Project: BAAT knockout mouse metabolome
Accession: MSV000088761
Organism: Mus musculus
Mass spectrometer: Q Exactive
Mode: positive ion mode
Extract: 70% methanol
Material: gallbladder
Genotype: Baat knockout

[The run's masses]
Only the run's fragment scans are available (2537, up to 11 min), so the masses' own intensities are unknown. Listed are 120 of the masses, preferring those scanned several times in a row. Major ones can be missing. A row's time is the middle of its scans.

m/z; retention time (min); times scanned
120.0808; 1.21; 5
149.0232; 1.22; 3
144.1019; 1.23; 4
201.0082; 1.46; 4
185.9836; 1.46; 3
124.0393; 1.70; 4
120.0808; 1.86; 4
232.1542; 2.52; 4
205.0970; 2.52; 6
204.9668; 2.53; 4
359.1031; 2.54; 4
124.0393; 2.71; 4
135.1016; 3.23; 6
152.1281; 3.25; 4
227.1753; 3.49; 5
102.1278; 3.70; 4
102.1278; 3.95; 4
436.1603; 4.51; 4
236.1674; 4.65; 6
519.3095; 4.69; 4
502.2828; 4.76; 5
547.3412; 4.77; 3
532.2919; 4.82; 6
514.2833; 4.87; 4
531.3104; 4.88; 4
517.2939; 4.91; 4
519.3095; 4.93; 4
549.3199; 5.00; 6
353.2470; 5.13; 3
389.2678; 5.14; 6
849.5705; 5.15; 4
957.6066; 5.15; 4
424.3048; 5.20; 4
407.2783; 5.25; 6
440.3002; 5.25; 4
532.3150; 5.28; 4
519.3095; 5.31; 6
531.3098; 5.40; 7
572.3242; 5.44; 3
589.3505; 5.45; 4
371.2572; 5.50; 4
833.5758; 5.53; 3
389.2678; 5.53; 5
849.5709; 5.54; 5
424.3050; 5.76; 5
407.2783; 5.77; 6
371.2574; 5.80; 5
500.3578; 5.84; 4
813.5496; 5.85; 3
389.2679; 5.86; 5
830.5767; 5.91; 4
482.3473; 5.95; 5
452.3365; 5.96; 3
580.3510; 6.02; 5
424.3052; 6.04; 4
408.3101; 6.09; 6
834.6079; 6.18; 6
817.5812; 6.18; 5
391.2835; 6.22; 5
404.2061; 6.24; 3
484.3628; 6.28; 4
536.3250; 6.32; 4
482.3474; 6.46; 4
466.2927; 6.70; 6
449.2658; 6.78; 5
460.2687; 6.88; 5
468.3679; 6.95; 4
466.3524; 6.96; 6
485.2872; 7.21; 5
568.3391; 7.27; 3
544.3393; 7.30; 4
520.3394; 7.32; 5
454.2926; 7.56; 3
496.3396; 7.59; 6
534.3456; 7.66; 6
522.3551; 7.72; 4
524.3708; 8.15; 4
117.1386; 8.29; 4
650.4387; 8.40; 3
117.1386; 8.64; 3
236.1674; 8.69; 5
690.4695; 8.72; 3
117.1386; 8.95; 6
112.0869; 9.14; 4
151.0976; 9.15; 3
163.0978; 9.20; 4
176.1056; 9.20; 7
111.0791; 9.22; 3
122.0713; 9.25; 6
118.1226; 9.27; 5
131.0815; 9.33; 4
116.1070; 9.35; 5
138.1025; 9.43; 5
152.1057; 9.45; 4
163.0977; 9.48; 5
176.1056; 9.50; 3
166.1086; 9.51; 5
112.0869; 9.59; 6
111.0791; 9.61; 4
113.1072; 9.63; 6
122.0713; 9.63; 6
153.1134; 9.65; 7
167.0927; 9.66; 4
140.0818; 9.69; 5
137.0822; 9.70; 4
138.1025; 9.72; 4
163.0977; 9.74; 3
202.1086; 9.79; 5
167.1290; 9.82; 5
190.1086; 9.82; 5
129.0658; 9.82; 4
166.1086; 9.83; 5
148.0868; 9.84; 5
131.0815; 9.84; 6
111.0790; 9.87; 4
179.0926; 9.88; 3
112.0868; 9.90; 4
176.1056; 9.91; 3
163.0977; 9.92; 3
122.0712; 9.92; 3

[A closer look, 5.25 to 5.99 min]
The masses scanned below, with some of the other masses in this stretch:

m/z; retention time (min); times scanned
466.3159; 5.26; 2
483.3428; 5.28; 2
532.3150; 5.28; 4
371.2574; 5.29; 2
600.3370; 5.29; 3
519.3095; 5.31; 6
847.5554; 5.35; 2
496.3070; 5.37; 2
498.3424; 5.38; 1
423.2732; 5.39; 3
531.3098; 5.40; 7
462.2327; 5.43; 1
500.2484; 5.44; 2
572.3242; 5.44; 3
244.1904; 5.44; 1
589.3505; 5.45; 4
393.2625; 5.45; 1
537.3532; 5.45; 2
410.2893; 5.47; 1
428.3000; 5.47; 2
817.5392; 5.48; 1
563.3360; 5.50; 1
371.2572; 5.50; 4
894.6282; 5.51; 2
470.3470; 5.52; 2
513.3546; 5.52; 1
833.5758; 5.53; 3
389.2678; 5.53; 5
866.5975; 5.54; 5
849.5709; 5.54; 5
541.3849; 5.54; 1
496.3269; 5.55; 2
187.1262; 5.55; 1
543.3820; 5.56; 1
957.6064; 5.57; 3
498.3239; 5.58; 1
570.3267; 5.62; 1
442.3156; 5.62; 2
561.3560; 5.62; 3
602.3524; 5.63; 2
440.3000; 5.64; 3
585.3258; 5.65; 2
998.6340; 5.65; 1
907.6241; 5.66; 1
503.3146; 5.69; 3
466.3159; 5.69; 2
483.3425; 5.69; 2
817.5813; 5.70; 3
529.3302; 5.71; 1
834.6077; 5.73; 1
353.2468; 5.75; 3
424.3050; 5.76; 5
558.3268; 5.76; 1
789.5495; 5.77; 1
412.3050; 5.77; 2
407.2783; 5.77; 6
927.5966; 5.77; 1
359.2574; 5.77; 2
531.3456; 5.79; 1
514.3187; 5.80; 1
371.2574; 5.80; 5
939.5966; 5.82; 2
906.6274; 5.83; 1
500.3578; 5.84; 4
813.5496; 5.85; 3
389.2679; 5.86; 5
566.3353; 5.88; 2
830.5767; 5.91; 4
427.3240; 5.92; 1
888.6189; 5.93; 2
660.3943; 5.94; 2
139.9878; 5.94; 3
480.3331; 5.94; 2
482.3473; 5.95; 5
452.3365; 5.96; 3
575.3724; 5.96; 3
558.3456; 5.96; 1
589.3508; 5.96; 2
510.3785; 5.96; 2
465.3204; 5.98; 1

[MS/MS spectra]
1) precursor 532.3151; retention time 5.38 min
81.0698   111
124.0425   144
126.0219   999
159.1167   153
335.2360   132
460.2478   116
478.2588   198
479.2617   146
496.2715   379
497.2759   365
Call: Ion C26H47N2O7S+, likely [M+NH4]+ of C26H43NO7S; structure open. Estimated probability 0.82. Likely class: Steroids and steroid derivatives. The selected precursor is its M+1 isotope peak.

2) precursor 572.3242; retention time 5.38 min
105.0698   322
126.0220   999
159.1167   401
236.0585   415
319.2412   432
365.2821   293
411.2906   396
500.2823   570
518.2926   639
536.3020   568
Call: Tentative composition C29H50NO8S+. Estimated probability 0.69.
Fragment ions: 105.0698: C8H9+; 126.0220: C2H8NO3S+; 159.1167: C12H15+; 236.0585: C8H14NO5S+; 411.2906: C27H39O3+; 500.2823: C29H42NO4S+; 518.2926: C29H44NO5S+ (loss of 3 H2O); 536.3020: C29H46NO6S+ (loss of 2 H2O)

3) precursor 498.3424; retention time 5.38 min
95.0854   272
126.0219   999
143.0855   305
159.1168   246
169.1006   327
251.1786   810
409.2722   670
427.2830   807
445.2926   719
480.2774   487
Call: Tentative composition C27H48NO7+. Estimated probability 0.53.
Fragment ions: 95.0854: C7H11+; 143.0855: C11H11+; 159.1168: C12H15+; 169.1006: C13H13+; 251.1786: C19H23+; 409.2722: C27H37O3+; 427.2830: C27H39O4+

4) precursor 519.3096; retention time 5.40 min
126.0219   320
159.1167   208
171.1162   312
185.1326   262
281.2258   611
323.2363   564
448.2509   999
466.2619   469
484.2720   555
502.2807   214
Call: Likely CC(CC(=O)NCCS(=O)(=O)O)C1CCC2C3C(O)CC4CC(O)CCC4(C)C3CC(O)C12C or a close isomer (C25H43NO7S, [M+NH4]+). Estimated probability 0.87. Likely class: Steroids and steroid derivatives.
Structure candidates for C25H43NO7S [M+NH4]+, most likely first: CC(CC(=O)NCCS(=O)(=O)O)C1CCC2C3C(O)CC4CC(O)CCC4(C)C3CC(O)C12C: 0.48; CC12CCC(O)CC1CC(O)C1C2CC(O)C2(C)C(CCCC(=O)NCCS(=O)(=O)O)CCC12: 0.12; other: 0.40
Fragment ions: 126.0219: C2H8NO3S+; 159.1167: C12H15+; 171.1162: C13H15+; 185.1326: C14H17+; 281.2258: C21H29+; 448.2509: C25H38NO4S+; 466.2619: C25H40NO5S+ (loss of 2 H2O + NH3); 484.2720: C25H42NO6S+ (loss of H2O + NH3)

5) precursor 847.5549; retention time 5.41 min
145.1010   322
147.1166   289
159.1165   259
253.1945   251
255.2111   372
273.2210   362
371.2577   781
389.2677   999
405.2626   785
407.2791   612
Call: Tentative composition C44H75N6O10+. This ion alone may not settle the call. Estimated probability 0.72.
Fragment ions: 145.1010: C11H13+; 147.1166: C11H15+; 159.1165: C12H15+; 253.1945: C19H25+; 255.2111: C19H27+; 273.2210: C19H29O+; 371.2577: C24H35O3+; 389.2677: C24H37O4+; 405.2626: C24H37O5+

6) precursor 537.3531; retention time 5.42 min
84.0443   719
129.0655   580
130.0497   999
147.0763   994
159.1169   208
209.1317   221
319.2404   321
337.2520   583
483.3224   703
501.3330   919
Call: Ion C29H49N2O7+, likely [M+H]+ of C29H48N2O7; structure open. Estimated probability 0.97.
Structure candidates for C29H48N2O7 [M+H]+, most likely first: Gln-CA, CC(CCC(=O)NC(CCC(N)=O)C(=O)O)C1CCC2C3C(O)CC4CC(O)CCC4(C)C3CC(O)C12C: 0.22; CC(CCC(=O)C(N)(CCC(N)=O)C(=O)O)C1CCC2C3C(O)CC4CC(O)CCC4(C)C3CC(O)C12C: 0.04; other: 0.74
Fragment ions: 84.0443: C4H6NO+; 129.0655: C5H9N2O2+; 130.0497: C5H8NO3+; 147.0763: C5H11N2O3+; 159.1169: C12H15+; 209.1317: C16H17+; 483.3224: C29H43N2O4+ (loss of 3 H2O); 501.3330: C29H45N2O5+ (loss of 2 H2O)

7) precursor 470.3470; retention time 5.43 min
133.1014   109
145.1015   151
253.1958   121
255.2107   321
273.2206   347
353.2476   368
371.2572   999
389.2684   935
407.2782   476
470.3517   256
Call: Ion C26H48NO6+, likely [M+NH4]+ of C26H44O6; structure open. Estimated probability 0.72. Likely class: Steroids and steroid derivatives.
Fragment ions: 133.1014: C10H13+; 145.1015: C11H13+; 253.1958: C19H25+; 255.2107: C19H27+; 353.2476: C24H33O2+; 371.2572: C24H35O3+; 389.2684: C24H37O4+; 407.2782: C24H39O5+; 470.3517: C26H48NO6+ (precursor)

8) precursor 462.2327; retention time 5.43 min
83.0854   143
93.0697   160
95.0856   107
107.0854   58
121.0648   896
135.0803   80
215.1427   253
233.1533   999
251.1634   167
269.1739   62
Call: Ion C21H36NO10+, likely [M+NH4]+ of C21H32O10; structure open. Estimated probability 0.90.
Fragment ions: 83.0854: C6H11+; 93.0697: C7H9+; 95.0856: C7H11+; 107.0854: C8H11+; 121.0648: C8H9O+; 135.0803: C9H11O+; 215.1427: C15H19O+; 233.1533: C15H21O2+; 251.1634: C15H23O3+; 269.1739: C15H25O4+

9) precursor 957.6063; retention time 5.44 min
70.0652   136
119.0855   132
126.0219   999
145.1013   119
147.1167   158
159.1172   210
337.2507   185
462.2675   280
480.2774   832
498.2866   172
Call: By mass alone: 159.1172 C12H15+, 147.1167 C11H15+, 145.1013 C11H13+, 119.0855 C9H11+, 70.0652 C4H8N+.

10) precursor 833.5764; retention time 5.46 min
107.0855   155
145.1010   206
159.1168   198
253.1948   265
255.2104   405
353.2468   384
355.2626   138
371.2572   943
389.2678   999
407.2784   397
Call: By mass alone: 159.1168 C12H15+, 145.1010 C11H13+, 107.0855 C8H11+.

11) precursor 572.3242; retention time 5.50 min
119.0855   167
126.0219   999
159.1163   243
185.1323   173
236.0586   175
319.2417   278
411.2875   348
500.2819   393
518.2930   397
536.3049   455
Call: Tentative composition C29H50NO8S+. Estimated probability 0.69. Likely class: Steroids and steroid derivatives.
Fragment ions: 119.0855: C9H11+; 126.0219: C2H8NO3S+; 159.1163: C12H15+; 185.1323: C14H17+; 236.0586: C8H14NO5S+; 411.2875: C27H39O3+; 500.2819: C29H42NO4S+; 518.2930: C29H44NO5S+ (loss of 3 H2O); 536.3049: C29H46NO6S+ (loss of 2 H2O)

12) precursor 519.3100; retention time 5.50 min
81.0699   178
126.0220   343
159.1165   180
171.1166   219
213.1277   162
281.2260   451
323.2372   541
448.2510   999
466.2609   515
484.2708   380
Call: Likely CC(CC(=O)NCCS(=O)(=O)O)C1CCC2C3C(O)CC4CC(O)CCC4(C)C3CC(O)C12C or a close isomer (C25H43NO7S, [M+NH4]+). Estimated probability 0.87. Likely class: Steroids and steroid derivatives.
Structure candidates for C25H43NO7S [M+NH4]+, most likely first: CC(CC(=O)NCCS(=O)(=O)O)C1CCC2C3C(O)CC4CC(O)CCC4(C)C3CC(O)C12C: 0.48; CC12CCC(O)CC1CC(O)C1C2CC(O)C2(C)C(CCCC(=O)NCCS(=O)(=O)O)CCC12: 0.12; other: 0.40
Fragment ions: 81.0699: C6H9+; 126.0220: C2H8NO3S+; 159.1165: C12H15+; 171.1166: C13H15+; 213.1277: C15H17O+; 281.2260: C21H29+; 448.2510: C25H38NO4S+; 466.2609: C25H40NO5S+ (loss of 2 H2O + NH3); 484.2708: C25H42NO6S+ (loss of H2O + NH3)

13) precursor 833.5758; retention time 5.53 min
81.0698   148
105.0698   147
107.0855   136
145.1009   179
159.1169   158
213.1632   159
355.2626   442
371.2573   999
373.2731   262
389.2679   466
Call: By mass alone: 159.1169 C12H15+, 145.1009 C11H13+, 107.0855 C8H11+, 105.0698 C8H9+, 81.0698 C6H9+.

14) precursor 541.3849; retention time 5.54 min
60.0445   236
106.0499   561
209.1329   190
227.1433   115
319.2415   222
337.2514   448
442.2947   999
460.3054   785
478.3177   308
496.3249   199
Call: By mass alone: 106.0499 C3H8NO3+, 60.0445 C2H6NO+. Candidate ion formulas, none certain: C29H53N2O7+, score 0.15.

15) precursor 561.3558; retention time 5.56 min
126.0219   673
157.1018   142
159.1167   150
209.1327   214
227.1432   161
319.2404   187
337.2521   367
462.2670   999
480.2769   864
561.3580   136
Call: Tentative composition C28H53N2O7S+. Estimated probability 0.60.
Fragment ions: 126.0219: C2H8NO3S+; 157.1018: C12H13+; 159.1167: C12H15+; 209.1327: C16H17+; 227.1432: C16H19O+; 319.2404: C16H35N2O2S+; 337.2521: C16H37N2O3S+; 462.2670: C26H40NO4S+; 480.2769: C26H42NO5S+; 561.3580: C28H53N2O7S+ (precursor)

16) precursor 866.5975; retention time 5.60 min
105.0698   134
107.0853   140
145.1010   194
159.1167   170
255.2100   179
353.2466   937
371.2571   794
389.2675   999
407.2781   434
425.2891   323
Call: Ion C48H84NO12+, likely [2M+NH4]+ of C24H40O6; structure open. Estimated probability 0.90. Likely class: Steroids and steroid derivatives. This ion alone may not settle the call.
Fragment ions: 105.0698: C8H9+; 107.0853: C8H11+; 145.1010: C11H13+; 159.1167: C12H15+; 255.2100: C19H27+; 353.2466: C24H33O2+; 371.2571: C24H35O3+; 389.2675: C24H37O4+; 407.2781: C24H39O5+; 425.2891: C24H41O6+

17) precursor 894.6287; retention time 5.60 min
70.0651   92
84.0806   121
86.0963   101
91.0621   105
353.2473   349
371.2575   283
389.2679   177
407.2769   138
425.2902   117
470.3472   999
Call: By mass alone: 86.0963 C5H12N+, 84.0806 C5H10N+, 70.0651 C4H8N+.

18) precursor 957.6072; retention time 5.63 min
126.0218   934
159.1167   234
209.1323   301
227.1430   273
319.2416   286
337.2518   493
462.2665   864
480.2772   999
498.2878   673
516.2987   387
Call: By mass alone: 159.1167 C12H15+.

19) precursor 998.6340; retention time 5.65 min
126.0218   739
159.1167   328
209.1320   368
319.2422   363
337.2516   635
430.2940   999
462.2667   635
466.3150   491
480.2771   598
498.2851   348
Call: By mass alone: 159.1167 C12H15+.

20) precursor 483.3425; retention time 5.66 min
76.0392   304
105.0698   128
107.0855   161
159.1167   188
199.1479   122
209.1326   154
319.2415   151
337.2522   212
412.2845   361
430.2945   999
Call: [M+NH4]+ of C26H43NO6; best candidate, uncertain: glycocholic acid, CC(CCC(=O)NCC(=O)O)C1CCC2C3C(O)CC4CC(O)CCC4(C)C3CC(O)C12C. Estimated probability 0.69.
Structure candidates for C26H43NO6 [M+NH4]+, most likely first: glycocholic acid, CC(CCC(=O)NCC(=O)O)C1CCC2C3C(O)CC4CC(O)CCC4(C)C3CC(O)C12C: 0.69; glycohyocholic acid, CC(CCC(=O)NCC(=O)O)C1CCC2C3C(O)C(O)C4CC(O)CCC4(C)C3CCC12C: 0.06; CC(CCC(=O)NCC(=O)O)C1CCC2C3(O)CCC4CC(O)CCC4(C)C3CC(O)C12C: 0.03; other: 0.22
Fragment ions: 76.0392: C2H6NO2+; 105.0698: C8H9+; 107.0855: C8H11+; 159.1167: C12H15+; 199.1479: C15H19+; 209.1326: C16H17+; 319.2415: C24H31+; 337.2522: C24H33O+; 412.2845: C26H38NO3+; 430.2945: C26H40NO4+ (loss of 2 H2O + NH3)

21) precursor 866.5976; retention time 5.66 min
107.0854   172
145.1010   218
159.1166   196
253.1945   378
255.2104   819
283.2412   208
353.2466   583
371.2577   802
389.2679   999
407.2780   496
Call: Ion C48H84NO12+, likely [2M+NH4]+ of C24H40O6; structure open. This ion alone may not settle the call. Estimated probability 0.89.
Fragment ions: 107.0854: C8H11+; 145.1010: C11H13+; 159.1166: C12H15+; 253.1945: C19H25+; 255.2104: C19H27+; 283.2412: C21H31+; 353.2466: C24H33O2+; 371.2577: C24H35O3+; 389.2679: C24H37O4+; 407.2780: C24H39O5+

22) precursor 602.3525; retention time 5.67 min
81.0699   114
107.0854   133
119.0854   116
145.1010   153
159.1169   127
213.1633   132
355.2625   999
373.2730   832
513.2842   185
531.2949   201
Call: Ion formula C30H52NO11+; adduct and structure open. Estimated probability 0.99. Likely class: Steroids and steroid derivatives.
Fragment ions: 81.0699: C6H9+; 107.0854: C8H11+; 119.0854: C9H11+; 145.1010: C11H13+; 159.1169: C12H15+; 213.1633: C16H21+; 373.2730: C24H37O3+; 513.2842: C30H41O7+; 531.2949: C30H43O8+

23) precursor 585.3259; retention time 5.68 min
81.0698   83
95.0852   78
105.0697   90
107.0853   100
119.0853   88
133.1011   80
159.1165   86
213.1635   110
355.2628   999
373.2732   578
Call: Likely Cholic acid glucuronide, CC(CCC(=O)O)C1CCC2C3C(O)CC4CC(OC5OC(C(=O)O)C(O)C(O)C5O)CCC4(C)C3CC(O)C12C or a close isomer (C30H48O11, [M+H]+). Estimated probability 0.86. Likely class: Steroids and steroid derivatives.
Fragment ions: 81.0698: C6H9+; 95.0852: C7H11+; 105.0697: C8H9+; 107.0853: C8H11+; 119.0853: C9H11+; 133.1011: C10H13+; 159.1165: C12H15+; 213.1635: C16H21+; 355.2628: C24H35O2+; 373.2732: C24H37O3+

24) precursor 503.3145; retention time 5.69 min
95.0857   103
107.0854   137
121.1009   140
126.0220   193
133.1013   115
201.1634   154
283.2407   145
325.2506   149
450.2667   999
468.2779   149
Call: [M+NH4]+ of C25H43NO6S; best candidate, uncertain: CC(CC(=O)NCCS(=O)(=O)O)C1CCC2C3C(O)CC4CC(O)CCC4(C)C3CCC12C. Estimated probability 0.61. Likely class: Steroids and steroid derivatives.
Structure candidates for C25H43NO6S [M+NH4]+, most likely first: CC(CC(=O)NCCS(=O)(=O)O)C1CCC2C3C(O)CC4CC(O)CCC4(C)C3CCC12C: 0.61; CC(CC(=O)NCCS(=O)(=O)O)C1CCC2C1C(C)CC1C2C(O)CC2CC(O)CCC21C: 0.08; other: 0.31
Fragment ions: 95.0857: C7H11+; 107.0854: C8H11+; 121.1009: C9H13+; 126.0220: C2H8NO3S+; 133.1013: C10H13+; 201.1634: C15H21+; 450.2667: C25H40NO4S+ (loss of 2 H2O + NH3); 468.2779: C25H42NO5S+ (loss of H2O + NH3)

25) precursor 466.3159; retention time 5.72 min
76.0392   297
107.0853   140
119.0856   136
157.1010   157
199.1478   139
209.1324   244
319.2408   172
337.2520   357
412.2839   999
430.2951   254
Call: Appears at about the same time as scan 20, and together they fit one molecule, C26H43NO6, as [M+NH4]+ there and [M+H]+ here. C26H43NO6, seen as [M+H]+. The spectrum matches glycocholic acid, CC(CCC(=O)NCC(=O)O)C1CCC2C3C(O)CC4CC(O)CCC4(C)C3CC(O)C12C (MSI level 2). (Lipids and lipid-like molecules / Steroids and steroid derivatives).
Fragment ions: 76.0392: C2H6NO2+; 107.0853: C8H11+; 119.0856: C9H11+; 157.1010: C12H13+; 199.1478: C15H19+; 209.1324: C16H17+; 319.2408: C24H31+; 337.2520: C24H33O+; 412.2839: C26H38NO3+ (loss of 3 H2O); 430.2951: C26H40NO4+ (loss of 2 H2O)

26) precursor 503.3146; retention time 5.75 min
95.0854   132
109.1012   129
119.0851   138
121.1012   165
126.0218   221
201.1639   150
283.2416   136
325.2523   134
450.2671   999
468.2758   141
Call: [M+NH4]+ of C25H43NO6S; best candidate, uncertain: CC(CC(=O)NCCS(=O)(=O)O)C1CCC2C3C(O)CC4CC(O)CCC4(C)C3CCC12C. Estimated probability 0.61. Likely class: Steroids and steroid derivatives.
Structure candidates for C25H43NO6S [M+NH4]+, most likely first: CC(CC(=O)NCCS(=O)(=O)O)C1CCC2C3C(O)CC4CC(O)CCC4(C)C3CCC12C: 0.61; CC(CC(=O)NCCS(=O)(=O)O)C1CCC2C1C(C)CC1C2C(O)CC2CC(O)CCC21C: 0.08; other: 0.31
Fragment ions: 95.0854: C7H11+; 109.1012: C8H13+; 119.0851: C9H11+; 121.1012: C9H13+; 126.0218: C2H8NO3S+; 201.1639: C15H21+; 325.2523: C23H33O+; 450.2671: C25H40NO4S+ (loss of 2 H2O + NH3); 468.2758: C25H42NO5S+ (loss of H2O + NH3)

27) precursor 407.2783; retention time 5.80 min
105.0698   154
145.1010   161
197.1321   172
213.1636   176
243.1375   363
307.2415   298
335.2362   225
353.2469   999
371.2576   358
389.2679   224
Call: Level 2: 3-alpha-7-beta-12-keto | C24H38O5 | [M+H]+ | CC(CCC(=O)O)C1CCC2C3C(O)CC4CC(O)CCC4(C)C3CC(=O)C12C. Belongs to Lipids and lipid-like molecules / Steroids and steroid derivatives.
Fragment ions: 105.0698: C8H9+; 145.1010: C11H13+; 197.1321: C15H17+; 213.1636: C16H21+; 307.2415: C23H31+; 335.2362: C24H31O+; 353.2469: C24H33O2+ (loss of 3 H2O); 371.2576: C24H35O3+ (loss of 2 H2O); 389.2679: C24H37O4+ (loss of H2O)

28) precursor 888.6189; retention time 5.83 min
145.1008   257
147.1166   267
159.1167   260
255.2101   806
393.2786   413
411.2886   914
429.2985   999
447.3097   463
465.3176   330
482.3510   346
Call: By mass alone: 159.1167 C12H15+, 147.1166 C11H15+, 145.1008 C11H13+.

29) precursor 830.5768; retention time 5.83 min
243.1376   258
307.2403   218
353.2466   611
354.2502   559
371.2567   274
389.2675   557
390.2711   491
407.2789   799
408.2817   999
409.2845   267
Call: [2M+NH4]+ of C24H38O5; best candidate, uncertain: 3-alpha-7-beta-12-keto, CC(CCC(=O)O)C1CCC2C3C(O)CC4CC(O)CCC4(C)C3CC(=O)C12C. Estimated probability 0.55. Likely class: Steroids and steroid derivatives. This ion alone may not settle the call.
Fragment ions: 243.1376: C16H19O2+; 353.2466: C24H33O2+; 371.2567: C24H35O3+; 389.2675: C24H37O4+; 407.2789: C24H39O5+; 408.2817: C31H36+•

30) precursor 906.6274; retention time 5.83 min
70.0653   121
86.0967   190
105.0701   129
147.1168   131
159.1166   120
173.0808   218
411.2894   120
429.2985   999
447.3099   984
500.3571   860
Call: By mass alone: 173.0808 C8H13O4+, 159.1166 C12H15+, 147.1168 C11H15+, 105.0701 C8H9+, 86.0967 C5H12N+, 70.0653 C4H8N+. Possible markers: 86.0967 (leucine or isoleucine immonium).

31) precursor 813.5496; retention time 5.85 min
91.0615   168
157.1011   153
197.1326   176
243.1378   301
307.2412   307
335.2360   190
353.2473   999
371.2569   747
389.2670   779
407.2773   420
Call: Comes out with scan 27, and the two masses fit one molecule, C24H38O5, as [M+H]+ there and [2M+H]+ here. Going by this scan only: By mass alone: 157.1011 C12H13+.

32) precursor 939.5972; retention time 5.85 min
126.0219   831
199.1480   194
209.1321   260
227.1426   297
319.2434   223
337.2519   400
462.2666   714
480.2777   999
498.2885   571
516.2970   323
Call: Not annotated.

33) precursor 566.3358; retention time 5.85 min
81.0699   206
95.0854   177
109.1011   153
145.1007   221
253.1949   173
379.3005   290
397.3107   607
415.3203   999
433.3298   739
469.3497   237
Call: Tentative composition C27H52NO9S+.

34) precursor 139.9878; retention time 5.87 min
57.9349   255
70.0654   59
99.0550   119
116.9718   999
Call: Likely inorganic or metal-containing ion. Estimated probability 0.80.

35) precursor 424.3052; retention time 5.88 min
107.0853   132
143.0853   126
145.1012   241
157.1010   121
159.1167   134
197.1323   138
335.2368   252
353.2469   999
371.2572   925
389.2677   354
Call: Appears at about the same time as scan 27, and the two masses fit one molecule, C24H38O5, as [M+H]+ there and [M+NH4]+ here. Likely 3-alpha-7-beta-12-keto, CC(CCC(=O)O)C1CCC2C3C(O)CC4CC(O)CCC4(C)C3CC(=O)C12C or a close isomer (C24H38O5, [M+NH4]+). Estimated probability 0.81. Likely class: Steroids and steroid derivatives.
Structure candidates for C24H38O5 [M+NH4]+, most likely first: 3-alpha-7-beta-12-keto, CC(CCC(=O)O)C1CCC2C3C(O)CC4CC(O)CCC4(C)C3CC(=O)C12C: 0.45; CC(CCC(=O)O)C1CCC2C3C(=O)C(O)C4CC(O)CCC4(C)C3CCC12C: 0.05; 3alpha,12beta-Dihydroxy-11-oxo-5beta-cholan-24-oic Acid, CC(CCC(=O)O)C1CCC2C3CCC4CC(O)CCC4(C)C3C(=O)C(O)C12C: 0.04; CC(CCC(=O)O)C1CCC2C3OC(=O)CC4CC(O)CCC4(C)C3CCC12C: 0.03; CC(CCC(=O)O)C1CC(=O)C2C3CCC4CC(O)CCC4(C)C3CC(O)C12C: 0.03; other: 0.40
Fragment ions: 107.0853: C8H11+; 143.0853: C11H11+; 145.1012: C11H13+; 157.1010: C12H13+; 159.1167: C12H15+; 197.1323: C15H17+; 335.2368: C24H31O+; 353.2469: C24H33O2+; 371.2572: C24H35O3+ (loss of 2 H2O + NH3); 389.2677: C24H37O4+ (loss of H2O + NH3)

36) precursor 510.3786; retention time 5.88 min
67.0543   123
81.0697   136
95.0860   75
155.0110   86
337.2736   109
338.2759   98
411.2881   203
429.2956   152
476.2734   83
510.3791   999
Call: Tentative composition C29H52NO6+. Estimated probability 0.67.
Fragment ions: 67.0543: C5H7+; 81.0697: C6H9+; 95.0860: C7H11+; 337.2736: C21H37O3+; 411.2881: C27H39O3+; 510.3791: C29H52NO6+ (precursor)

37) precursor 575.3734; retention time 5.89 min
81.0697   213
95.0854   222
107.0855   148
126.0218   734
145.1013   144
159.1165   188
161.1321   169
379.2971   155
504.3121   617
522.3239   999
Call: Tentatively CC(CCCC(C)C1CCC2C3C(O)CC4CC(O)CCC4(C)C3CC(O)C12C)C(=O)NCCS(=O)(=O)O or a related isomer (C29H51NO7S, [M+NH4]+). Estimated probability 0.52. Likely class: Steroids and steroid derivatives.
Structure candidates for C29H51NO7S [M+NH4]+, most likely first: CC(CCCC(C)C1CCC2C3C(O)CC4CC(O)CCC4(C)C3CC(O)C12C)C(=O)NCCS(=O)(=O)O: 0.27; CC(CCCC(C)C1CCC2C3C(O)CC4CC(O)CC(O)C4(C)C3CCC12C)C(=O)NCCS(=O)(=O)O: 0.03; other: 0.70
Fragment ions: 81.0697: C6H9+; 95.0854: C7H11+; 107.0855: C8H11+; 126.0218: C2H8NO3S+; 145.1013: C11H13+; 159.1165: C12H15+; 161.1321: C12H17+; 504.3121: C29H46NO4S+; 522.3239: C29H48NO5S+ (loss of 2 H2O + NH3)

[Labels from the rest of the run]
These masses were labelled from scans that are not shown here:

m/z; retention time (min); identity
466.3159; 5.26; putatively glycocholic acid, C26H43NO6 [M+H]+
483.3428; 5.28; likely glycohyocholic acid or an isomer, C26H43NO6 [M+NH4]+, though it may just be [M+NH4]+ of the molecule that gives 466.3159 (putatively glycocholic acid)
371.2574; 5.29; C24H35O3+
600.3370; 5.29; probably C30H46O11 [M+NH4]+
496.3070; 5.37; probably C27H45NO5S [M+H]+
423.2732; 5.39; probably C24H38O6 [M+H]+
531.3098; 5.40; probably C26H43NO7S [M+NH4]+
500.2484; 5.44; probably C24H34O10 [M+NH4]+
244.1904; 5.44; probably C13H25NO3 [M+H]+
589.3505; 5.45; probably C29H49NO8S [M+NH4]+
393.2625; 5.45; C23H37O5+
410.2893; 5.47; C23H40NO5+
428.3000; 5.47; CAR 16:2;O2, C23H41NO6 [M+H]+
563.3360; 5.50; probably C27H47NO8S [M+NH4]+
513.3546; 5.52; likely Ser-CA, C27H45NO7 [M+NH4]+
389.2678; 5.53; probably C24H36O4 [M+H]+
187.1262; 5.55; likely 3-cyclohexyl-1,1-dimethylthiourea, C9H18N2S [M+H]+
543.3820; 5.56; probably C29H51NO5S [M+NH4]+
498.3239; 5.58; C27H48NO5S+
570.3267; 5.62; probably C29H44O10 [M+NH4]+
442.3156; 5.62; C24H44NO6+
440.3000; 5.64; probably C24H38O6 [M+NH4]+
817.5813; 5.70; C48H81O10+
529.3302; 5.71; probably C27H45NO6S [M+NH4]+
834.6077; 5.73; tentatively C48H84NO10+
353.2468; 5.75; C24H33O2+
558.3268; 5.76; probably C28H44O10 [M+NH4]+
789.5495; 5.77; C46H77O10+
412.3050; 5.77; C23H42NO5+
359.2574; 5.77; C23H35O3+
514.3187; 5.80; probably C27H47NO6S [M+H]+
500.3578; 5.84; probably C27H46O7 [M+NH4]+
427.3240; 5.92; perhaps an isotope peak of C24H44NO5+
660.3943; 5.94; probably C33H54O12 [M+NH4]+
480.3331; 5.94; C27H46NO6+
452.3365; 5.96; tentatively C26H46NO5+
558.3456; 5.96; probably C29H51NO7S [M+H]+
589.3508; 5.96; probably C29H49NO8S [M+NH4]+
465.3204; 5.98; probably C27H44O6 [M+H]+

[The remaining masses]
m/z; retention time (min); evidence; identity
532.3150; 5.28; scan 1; perhaps an isotope peak of C26H47N2O7S+
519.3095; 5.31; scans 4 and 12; likely CC(CC(=O)NCCS(=O)(=O)O)C1CCC2C3C(O)CC4CC(O)CCC4(C)C3CC(O)C12C or an isomer, C25H43NO7S [M+NH4]+
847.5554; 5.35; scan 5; tentatively C44H75N6O10+
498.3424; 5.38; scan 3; tentatively C27H48NO7+
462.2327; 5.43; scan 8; probably C21H32O10 [M+NH4]+
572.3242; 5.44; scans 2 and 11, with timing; probably [M+H]+ of the molecule that gives 589.3505 (C29H49NO8S)
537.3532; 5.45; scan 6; probably C29H48N2O7 [M+H]+
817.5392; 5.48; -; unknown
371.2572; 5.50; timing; probably [M+H-H2O]+ of the molecule that gives 389.2678 (C24H36O4)
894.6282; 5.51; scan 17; unknown
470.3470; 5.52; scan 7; probably C26H44O6 [M+NH4]+
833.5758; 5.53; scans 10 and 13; unknown
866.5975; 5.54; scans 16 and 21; probably C24H40O6 [2M+NH4]+
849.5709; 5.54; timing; probably [2M+H]+ of the molecule that gives 866.5975 (C24H40O6)
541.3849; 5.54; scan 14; unknown
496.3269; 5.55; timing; probably [M+H]+ of the molecule that gives 513.3546 (likely Ser-CA)
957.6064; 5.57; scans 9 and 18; unknown
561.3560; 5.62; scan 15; tentatively C28H53N2O7S+
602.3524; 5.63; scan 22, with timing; probably [M+NH4]+ of the molecule that gives 585.3258 (likely Cholic acid glucuronide or an isomer)
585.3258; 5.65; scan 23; likely Cholic acid glucuronide or an isomer, C30H48O11 [M+H]+
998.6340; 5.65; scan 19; unknown
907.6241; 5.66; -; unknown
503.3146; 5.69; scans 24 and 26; tentatively CC(CC(=O)NCCS(=O)(=O)O)C1CCC2C3C(O)CC4CC(O)CCC4(C)C3CCC12C, C25H43NO6S [M+NH4]+
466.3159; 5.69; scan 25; putatively glycocholic acid, C26H43NO6 [M+H]+
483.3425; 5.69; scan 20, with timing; probably [M+NH4]+ of the molecule that gives 466.3159 (putatively glycocholic acid)
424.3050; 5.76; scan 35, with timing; probably [M+NH4]+ of the molecule that gives 407.2783 (putatively 3-alpha-7-beta-12-keto)
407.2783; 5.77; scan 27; putatively 3-alpha-7-beta-12-keto, C24H38O5 [M+H]+
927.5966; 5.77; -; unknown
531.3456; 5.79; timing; probably [M+NH4]+ of the molecule that gives 514.3187 (C27H47NO6S)
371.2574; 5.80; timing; probably [M+H-2H2O]+ of the molecule that gives 407.2783 (putatively 3-alpha-7-beta-12-keto)
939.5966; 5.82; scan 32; unknown
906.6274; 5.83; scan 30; unknown
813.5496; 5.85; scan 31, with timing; probably [2M+H]+ of the molecule that gives 407.2783 (putatively 3-alpha-7-beta-12-keto)
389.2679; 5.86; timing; probably [M+H-H2O]+ of the molecule that gives 830.5767 (tentatively 3-alpha-7-beta-12-keto)
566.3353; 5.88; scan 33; tentatively C27H52NO9S+
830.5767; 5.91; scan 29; tentatively 3-alpha-7-beta-12-keto, C24H38O5 [2M+NH4]+
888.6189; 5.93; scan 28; unknown
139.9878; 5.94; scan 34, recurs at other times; probably an inorganic or metal-containing ion (perhaps background, or a peak's tail)
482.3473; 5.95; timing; probably [M+NH4]+ of the molecule that gives 465.3204 (C27H44O6)
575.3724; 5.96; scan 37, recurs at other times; tentatively CC(CCCC(C)C1CCC2C3C(O)CC4CC(O)CCC4(C)C3CC(O)C12C)C(=O)NCCS(=O)(=O)O or an isomer, C29H51NO7S [M+NH4]+ (perhaps background, or a peak's tail)
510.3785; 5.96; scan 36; tentatively C29H52NO6+

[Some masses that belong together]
- At 5.45 min, 2 masses probably come from one molecule, C29H49NO8S: 589.3505 [M+NH4]+ and 572.3242 [M+H]+.
- At 5.52 min, 2 masses probably come from one molecule, likely Ser-CA (C27H45NO7): 513.3546 [M+NH4]+ and 496.3269 [M+H]+.
- At 5.53 min, 2 masses probably come from one molecule, C24H36O4: 389.2678 [M+H]+ and 371.2572 [M+H-H2O]+.
- At 5.54 min, 2 masses probably come from one molecule, C24H40O6: 866.5975 [2M+NH4]+ and 849.5709 [2M+H]+.
- At 5.65 min, 2 masses probably come from one molecule, likely Cholic acid glucuronide or an isomer (C30H48O11): 585.3258 [M+H]+ and 602.3524 [M+NH4]+.
- At 5.69 min, 2 masses probably come from one molecule, putatively glycocholic acid (C26H43NO6): 466.3159 [M+H]+ and 483.3425 [M+NH4]+.
- At 5.77 min, 4 masses probably come from one molecule, putatively 3-alpha-7-beta-12-keto (C24H38O5): 407.2783 [M+H]+, 424.3050 [M+NH4]+, 371.2574 [M+H-2H2O]+ and 813.5496 [2M+H]+.
- At 5.80 min, 2 masses probably come from one molecule, C27H47NO6S: 514.3187 [M+H]+ and 531.3456 [M+NH4]+.
- At 5.91 min, 2 masses probably come from one molecule, tentatively 3-alpha-7-beta-12-keto (C24H38O5): 830.5767 [2M+NH4]+ and 389.2679 [M+H-H2O]+.
- At 5.98 min, 2 masses probably come from one molecule, C27H44O6: 465.3204 [M+H]+ and 482.3473 [M+NH4]+.